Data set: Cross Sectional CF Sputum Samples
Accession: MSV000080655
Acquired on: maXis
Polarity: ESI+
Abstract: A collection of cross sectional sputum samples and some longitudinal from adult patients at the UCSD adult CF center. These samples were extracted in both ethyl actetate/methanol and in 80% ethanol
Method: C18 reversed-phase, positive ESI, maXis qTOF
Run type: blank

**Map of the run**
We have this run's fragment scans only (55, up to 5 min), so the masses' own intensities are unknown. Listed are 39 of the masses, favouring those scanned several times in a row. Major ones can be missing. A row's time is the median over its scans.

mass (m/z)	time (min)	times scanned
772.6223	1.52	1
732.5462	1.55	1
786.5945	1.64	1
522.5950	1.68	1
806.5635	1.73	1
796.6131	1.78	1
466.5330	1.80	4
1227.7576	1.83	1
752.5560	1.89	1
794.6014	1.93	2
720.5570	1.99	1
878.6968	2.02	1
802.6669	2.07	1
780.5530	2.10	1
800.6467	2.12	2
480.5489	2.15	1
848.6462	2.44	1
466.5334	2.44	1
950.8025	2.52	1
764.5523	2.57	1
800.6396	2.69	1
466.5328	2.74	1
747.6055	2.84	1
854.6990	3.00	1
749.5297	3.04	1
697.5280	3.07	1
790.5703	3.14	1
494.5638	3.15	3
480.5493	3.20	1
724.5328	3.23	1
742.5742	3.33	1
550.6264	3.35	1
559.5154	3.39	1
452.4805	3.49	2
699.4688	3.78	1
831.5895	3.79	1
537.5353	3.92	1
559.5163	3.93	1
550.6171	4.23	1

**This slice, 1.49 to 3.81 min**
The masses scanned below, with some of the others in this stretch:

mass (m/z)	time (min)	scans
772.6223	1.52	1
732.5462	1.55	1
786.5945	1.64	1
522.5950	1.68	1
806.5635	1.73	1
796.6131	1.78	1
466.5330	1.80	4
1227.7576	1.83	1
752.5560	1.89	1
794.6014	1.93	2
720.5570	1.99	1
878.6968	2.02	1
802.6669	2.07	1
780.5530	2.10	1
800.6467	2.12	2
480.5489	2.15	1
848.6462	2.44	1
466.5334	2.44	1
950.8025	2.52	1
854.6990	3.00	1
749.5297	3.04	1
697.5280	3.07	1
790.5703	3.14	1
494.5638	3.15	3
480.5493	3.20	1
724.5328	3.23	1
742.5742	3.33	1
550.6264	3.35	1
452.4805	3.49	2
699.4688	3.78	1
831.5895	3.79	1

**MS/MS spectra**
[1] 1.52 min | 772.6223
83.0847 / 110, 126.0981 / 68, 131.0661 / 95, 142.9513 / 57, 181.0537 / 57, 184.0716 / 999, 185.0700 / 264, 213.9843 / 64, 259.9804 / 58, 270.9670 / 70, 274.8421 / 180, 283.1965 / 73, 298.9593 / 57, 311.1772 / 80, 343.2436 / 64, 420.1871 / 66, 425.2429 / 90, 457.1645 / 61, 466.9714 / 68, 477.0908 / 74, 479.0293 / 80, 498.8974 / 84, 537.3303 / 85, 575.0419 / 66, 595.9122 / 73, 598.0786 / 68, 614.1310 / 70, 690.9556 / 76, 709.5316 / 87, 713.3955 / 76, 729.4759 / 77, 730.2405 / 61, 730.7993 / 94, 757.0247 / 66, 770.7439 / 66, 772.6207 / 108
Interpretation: [M+H]+ of PC O-36:2, C44H86NO7P (rule-based lipid annotation).
Annotated peaks: 83.0847 C6H11+ | 343.2436 C26H31+ | 772.6207 C44H87NO7P+ precursor

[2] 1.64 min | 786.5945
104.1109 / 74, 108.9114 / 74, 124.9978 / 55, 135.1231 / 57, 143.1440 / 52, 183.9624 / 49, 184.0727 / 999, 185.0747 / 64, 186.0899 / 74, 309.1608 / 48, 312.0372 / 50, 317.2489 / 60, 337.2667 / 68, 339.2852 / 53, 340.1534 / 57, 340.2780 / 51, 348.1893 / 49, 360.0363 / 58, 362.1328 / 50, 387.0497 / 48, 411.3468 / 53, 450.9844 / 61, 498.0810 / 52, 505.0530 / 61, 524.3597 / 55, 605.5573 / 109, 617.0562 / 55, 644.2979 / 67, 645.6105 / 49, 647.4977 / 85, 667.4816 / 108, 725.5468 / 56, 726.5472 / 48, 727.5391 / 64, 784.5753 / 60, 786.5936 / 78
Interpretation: Tentative composition C44H85NO8P+.
Annotated peaks: 143.1440 C9H19O+ | 184.0727 C5H15NO4P+ | 309.1608 C17H26O3P+ | 317.2489 C21H33O2+ | 411.3468 C25H47O4+ | 647.4977 C36H72O7P+ | 725.5468 C42H78O7P+ | 726.5472 C41H77NO7P+ | 786.5936 C44H85NO8P+ precursor

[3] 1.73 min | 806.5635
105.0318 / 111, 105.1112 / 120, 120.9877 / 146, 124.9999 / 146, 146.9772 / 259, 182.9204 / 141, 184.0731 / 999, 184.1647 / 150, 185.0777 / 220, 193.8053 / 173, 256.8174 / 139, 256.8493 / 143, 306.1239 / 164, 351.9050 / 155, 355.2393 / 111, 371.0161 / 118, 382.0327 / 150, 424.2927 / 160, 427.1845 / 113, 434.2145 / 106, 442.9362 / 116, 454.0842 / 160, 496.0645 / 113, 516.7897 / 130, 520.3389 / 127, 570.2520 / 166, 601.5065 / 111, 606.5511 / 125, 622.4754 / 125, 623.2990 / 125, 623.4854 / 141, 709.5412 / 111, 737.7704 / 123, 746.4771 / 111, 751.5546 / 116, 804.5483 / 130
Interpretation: Tentative composition C46H81NO8P+. A better scan would help confirm this.

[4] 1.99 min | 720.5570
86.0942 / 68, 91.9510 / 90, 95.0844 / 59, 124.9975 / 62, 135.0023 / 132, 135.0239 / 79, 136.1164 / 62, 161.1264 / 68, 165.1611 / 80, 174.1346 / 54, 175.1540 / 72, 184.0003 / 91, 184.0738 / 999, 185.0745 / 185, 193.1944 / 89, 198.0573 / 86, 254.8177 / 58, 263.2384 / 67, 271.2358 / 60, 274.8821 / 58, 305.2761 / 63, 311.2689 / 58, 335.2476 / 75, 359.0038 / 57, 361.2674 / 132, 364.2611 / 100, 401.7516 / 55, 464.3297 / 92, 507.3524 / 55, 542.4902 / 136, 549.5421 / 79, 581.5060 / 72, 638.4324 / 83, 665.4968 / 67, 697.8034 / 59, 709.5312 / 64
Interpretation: PC 31:0, C39H78NO8P, [M+H]+; phosphatidylcholine by its class-specific fragments. Sum composition; the individual chains are not resolved.
Annotated peaks: 95.0844 C7H11+ | 184.0003 C3H7NO6P+ | 184.0738 C5H15NO4P+ | 193.1944 C14H25+ | 263.2384 C18H31O+ | 581.5060 C36H70O3P+

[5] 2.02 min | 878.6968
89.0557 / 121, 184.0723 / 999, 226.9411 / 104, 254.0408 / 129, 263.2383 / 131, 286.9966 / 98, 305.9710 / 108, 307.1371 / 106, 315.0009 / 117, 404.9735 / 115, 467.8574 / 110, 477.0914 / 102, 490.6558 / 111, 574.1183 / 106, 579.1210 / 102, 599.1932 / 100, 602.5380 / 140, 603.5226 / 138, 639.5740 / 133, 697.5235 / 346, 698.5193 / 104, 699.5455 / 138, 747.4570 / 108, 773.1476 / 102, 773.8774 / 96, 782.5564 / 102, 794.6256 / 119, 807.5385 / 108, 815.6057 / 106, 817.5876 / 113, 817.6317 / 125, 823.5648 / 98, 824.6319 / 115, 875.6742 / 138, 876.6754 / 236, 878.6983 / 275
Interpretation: ether phosphatidylcholine; PC O-44:5; C52H96NO7P; [M+H]+.
Annotated peaks: 184.0723 C5H15NO4P+ | 254.0408 C7H13NO7P+ | 263.2383 C18H31O+ | 639.5740 C43H75O3+ | 698.5193 C40H75O7P+• | 794.6256 C50H85NO4P+ | 817.6317 C49H88NO6P+• | 878.6983 C52H97NO7P+ precursor

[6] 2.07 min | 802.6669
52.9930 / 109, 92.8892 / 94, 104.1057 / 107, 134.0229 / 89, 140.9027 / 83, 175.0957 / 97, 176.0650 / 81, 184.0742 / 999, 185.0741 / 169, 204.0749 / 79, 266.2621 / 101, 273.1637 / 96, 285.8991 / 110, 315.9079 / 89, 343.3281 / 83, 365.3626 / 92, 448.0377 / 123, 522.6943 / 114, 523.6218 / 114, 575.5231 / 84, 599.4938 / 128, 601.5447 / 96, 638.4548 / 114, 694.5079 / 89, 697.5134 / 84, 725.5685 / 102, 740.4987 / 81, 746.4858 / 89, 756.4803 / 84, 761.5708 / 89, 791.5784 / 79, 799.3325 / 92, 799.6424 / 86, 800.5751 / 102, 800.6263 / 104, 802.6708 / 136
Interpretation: [M+H]+ of PC O-38:1, C46H92NO7P (rule-based lipid annotation). Only the total of carbons and double bonds is known.
Annotated peaks: 134.0229 C7H4NO2+ | 175.0957 C8H15O4+ | 184.0742 C5H15NO4P+ | 273.1637 C21H21+ | 802.6708 C46H93NO7P+ precursor

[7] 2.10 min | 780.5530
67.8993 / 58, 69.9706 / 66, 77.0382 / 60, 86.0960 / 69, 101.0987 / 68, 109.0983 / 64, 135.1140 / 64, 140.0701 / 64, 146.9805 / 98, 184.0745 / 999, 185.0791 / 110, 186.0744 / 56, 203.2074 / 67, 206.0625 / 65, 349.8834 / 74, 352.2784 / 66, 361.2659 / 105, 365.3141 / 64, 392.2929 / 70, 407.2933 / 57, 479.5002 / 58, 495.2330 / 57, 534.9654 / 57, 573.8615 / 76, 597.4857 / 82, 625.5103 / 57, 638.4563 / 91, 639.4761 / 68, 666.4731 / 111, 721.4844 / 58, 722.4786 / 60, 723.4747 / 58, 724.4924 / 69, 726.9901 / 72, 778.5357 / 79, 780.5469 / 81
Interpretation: C44H79NO8P+; most likely C44H78NO8P as [M+H]+. No structure assigned. Likely class: Glycerophospholipids.
Annotated peaks: 77.0382 C6H5+ | 86.0960 C5H12N+ | 140.0701 C7H10NO2+ | 638.4563 C36H65NO6P+ | 639.4761 C37H68O6P+ | 721.4844 C41H70O8P+ | 722.4786 C40H69NO8P+ | 724.4924 C40H71NO8P+ | 780.5469 C44H79NO8P+ precursor

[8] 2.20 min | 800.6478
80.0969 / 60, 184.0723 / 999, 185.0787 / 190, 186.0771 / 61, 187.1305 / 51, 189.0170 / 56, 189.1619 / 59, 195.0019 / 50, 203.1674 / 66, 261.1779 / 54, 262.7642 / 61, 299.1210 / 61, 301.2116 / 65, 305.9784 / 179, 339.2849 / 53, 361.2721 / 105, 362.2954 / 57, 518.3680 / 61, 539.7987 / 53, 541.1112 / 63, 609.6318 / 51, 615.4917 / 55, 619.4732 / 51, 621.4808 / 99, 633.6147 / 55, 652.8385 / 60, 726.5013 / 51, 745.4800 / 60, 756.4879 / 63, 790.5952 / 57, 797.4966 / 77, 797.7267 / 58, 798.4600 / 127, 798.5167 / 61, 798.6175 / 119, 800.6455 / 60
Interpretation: ether phosphatidylcholine; PC O-38:2; C46H90NO7P; [M+H]+.
Annotated peaks: 184.0723 C5H15NO4P+ | 361.2721 C23H37O3+ | 609.6318 C44H81+ | 619.4732 C34H68O7P+ | 621.4808 C34H70O7P+ | 633.6147 C42H81O3+ | 800.6455 C46H91NO7P+ precursor

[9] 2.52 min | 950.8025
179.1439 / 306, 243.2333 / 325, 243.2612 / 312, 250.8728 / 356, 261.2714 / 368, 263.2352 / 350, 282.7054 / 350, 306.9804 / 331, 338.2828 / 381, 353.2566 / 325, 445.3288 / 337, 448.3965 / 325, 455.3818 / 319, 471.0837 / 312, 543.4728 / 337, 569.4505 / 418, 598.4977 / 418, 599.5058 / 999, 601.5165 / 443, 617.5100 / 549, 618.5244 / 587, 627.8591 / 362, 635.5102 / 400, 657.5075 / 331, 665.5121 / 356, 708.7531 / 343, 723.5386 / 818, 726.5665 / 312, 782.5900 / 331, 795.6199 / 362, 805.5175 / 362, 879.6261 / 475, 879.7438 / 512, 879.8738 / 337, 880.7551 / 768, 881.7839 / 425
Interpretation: Tentative composition C57H108NO9+.
Annotated peaks: 179.1439 C12H19O+ | 243.2333 C15H31O2+ | 263.2352 C18H31O+ | 338.2828 C24H36N+ | 353.2566 C20H35NO4+• | 445.3288 C28H45O4+ | 601.5165 C39H69O4+ | 617.5100 C39H69O5+ | 618.5244 C39H70O5+• | 635.5102 C35H71O9+ | 708.7531 C51H96+• | 723.5386 C42H75O9+ | 726.5665 C42H78O9+• | 795.6199 C46H85NO9+• | 879.7438 C57H99O6+ | 880.7551 C53H102NO8+ | 881.7839 C54H105O8+

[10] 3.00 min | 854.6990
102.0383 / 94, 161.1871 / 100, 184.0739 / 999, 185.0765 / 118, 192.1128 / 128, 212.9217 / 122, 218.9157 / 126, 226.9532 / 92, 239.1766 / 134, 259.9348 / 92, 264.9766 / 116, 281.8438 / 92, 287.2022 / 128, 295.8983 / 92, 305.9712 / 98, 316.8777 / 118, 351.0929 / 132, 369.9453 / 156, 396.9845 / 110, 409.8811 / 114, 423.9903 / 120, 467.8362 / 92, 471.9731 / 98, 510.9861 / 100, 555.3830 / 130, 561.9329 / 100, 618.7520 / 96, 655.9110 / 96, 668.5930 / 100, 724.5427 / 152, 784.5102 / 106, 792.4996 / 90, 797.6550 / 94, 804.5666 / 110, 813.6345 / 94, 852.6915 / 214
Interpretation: Lipid: PC O-42:3 (C50H96NO7P, [M+H]+).
Annotated peaks: 184.0739 C5H15NO4P+ | 239.1766 C11H28O3P+ | 287.2022 C19H27O2+ | 555.3830 C31H56O6P+ | 724.5427 C42H77O7P+•

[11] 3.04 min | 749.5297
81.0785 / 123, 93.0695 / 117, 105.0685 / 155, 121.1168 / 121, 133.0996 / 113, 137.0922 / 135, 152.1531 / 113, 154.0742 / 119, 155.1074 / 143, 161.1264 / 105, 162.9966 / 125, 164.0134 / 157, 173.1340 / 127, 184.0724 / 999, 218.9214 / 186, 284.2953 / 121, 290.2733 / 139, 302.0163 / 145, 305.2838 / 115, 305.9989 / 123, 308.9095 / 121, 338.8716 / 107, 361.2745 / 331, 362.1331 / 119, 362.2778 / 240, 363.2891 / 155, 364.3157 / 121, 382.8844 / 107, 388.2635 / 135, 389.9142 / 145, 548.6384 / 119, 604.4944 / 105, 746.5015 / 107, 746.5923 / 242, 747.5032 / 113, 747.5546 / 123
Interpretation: Not annotated.

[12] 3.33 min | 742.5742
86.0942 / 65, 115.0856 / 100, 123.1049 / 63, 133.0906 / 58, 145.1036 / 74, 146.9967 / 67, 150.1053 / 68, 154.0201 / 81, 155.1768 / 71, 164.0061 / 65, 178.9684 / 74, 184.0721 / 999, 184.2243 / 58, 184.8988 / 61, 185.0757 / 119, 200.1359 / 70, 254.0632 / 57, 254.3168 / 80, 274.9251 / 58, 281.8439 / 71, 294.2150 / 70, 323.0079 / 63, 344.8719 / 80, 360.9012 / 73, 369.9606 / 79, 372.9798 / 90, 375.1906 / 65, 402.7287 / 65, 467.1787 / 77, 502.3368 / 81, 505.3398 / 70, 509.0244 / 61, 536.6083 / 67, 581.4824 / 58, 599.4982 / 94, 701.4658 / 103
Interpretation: Level 3: PC O-34:3 | C42H80NO7P | [M+H]+.
Annotated peaks: 184.0721 C5H15NO4P+ | 375.1906 C18H32O6P+

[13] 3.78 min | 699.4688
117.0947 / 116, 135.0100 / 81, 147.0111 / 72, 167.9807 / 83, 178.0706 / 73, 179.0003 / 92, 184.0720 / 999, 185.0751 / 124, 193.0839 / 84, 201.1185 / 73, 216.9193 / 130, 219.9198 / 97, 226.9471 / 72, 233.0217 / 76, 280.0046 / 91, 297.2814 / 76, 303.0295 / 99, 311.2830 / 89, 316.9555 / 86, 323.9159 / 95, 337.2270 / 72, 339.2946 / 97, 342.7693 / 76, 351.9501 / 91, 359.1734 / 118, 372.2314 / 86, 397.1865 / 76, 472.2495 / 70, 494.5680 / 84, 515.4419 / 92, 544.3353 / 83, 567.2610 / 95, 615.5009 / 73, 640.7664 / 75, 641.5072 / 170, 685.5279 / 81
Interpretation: Tentative composition C37H68N2O8P+.
Annotated peaks: 178.0706 C6H12NO5+ | 184.0720 C5H15NO4P+ | 515.4419 C29H59N2O5+

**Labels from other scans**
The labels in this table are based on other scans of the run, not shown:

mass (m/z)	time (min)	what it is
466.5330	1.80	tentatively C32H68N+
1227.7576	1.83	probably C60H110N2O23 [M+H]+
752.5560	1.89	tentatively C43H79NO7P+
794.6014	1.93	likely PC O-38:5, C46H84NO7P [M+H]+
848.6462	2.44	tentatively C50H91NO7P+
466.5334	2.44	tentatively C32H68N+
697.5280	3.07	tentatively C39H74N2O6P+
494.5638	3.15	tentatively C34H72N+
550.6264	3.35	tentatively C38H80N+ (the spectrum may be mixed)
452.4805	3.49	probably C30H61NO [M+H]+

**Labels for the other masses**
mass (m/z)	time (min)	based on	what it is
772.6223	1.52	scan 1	PC O-36:2, C44H86NO7P [M+H]+
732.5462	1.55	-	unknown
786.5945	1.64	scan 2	tentatively C44H85NO8P+
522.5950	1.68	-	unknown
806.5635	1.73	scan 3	tentatively C46H81NO8P+
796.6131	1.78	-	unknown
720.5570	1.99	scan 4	PC 31:0, C39H78NO8P [M+H]+
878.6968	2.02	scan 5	PC O-44:5, C52H96NO7P [M+H]+
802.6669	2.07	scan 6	PC O-38:1, C46H92NO7P [M+H]+
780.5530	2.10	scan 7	probably C44H78NO8P [M+H]+
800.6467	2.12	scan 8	PC O-38:2, C46H90NO7P [M+H]+
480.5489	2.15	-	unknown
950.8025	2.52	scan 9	tentatively C57H108NO9+
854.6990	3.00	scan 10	PC O-42:3, C50H96NO7P [M+H]+
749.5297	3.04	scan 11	unknown
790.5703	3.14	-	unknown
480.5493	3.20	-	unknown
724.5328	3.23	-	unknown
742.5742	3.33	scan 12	PC O-34:3, C42H80NO7P [M+H]+
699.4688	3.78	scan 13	tentatively C37H68N2O8P+
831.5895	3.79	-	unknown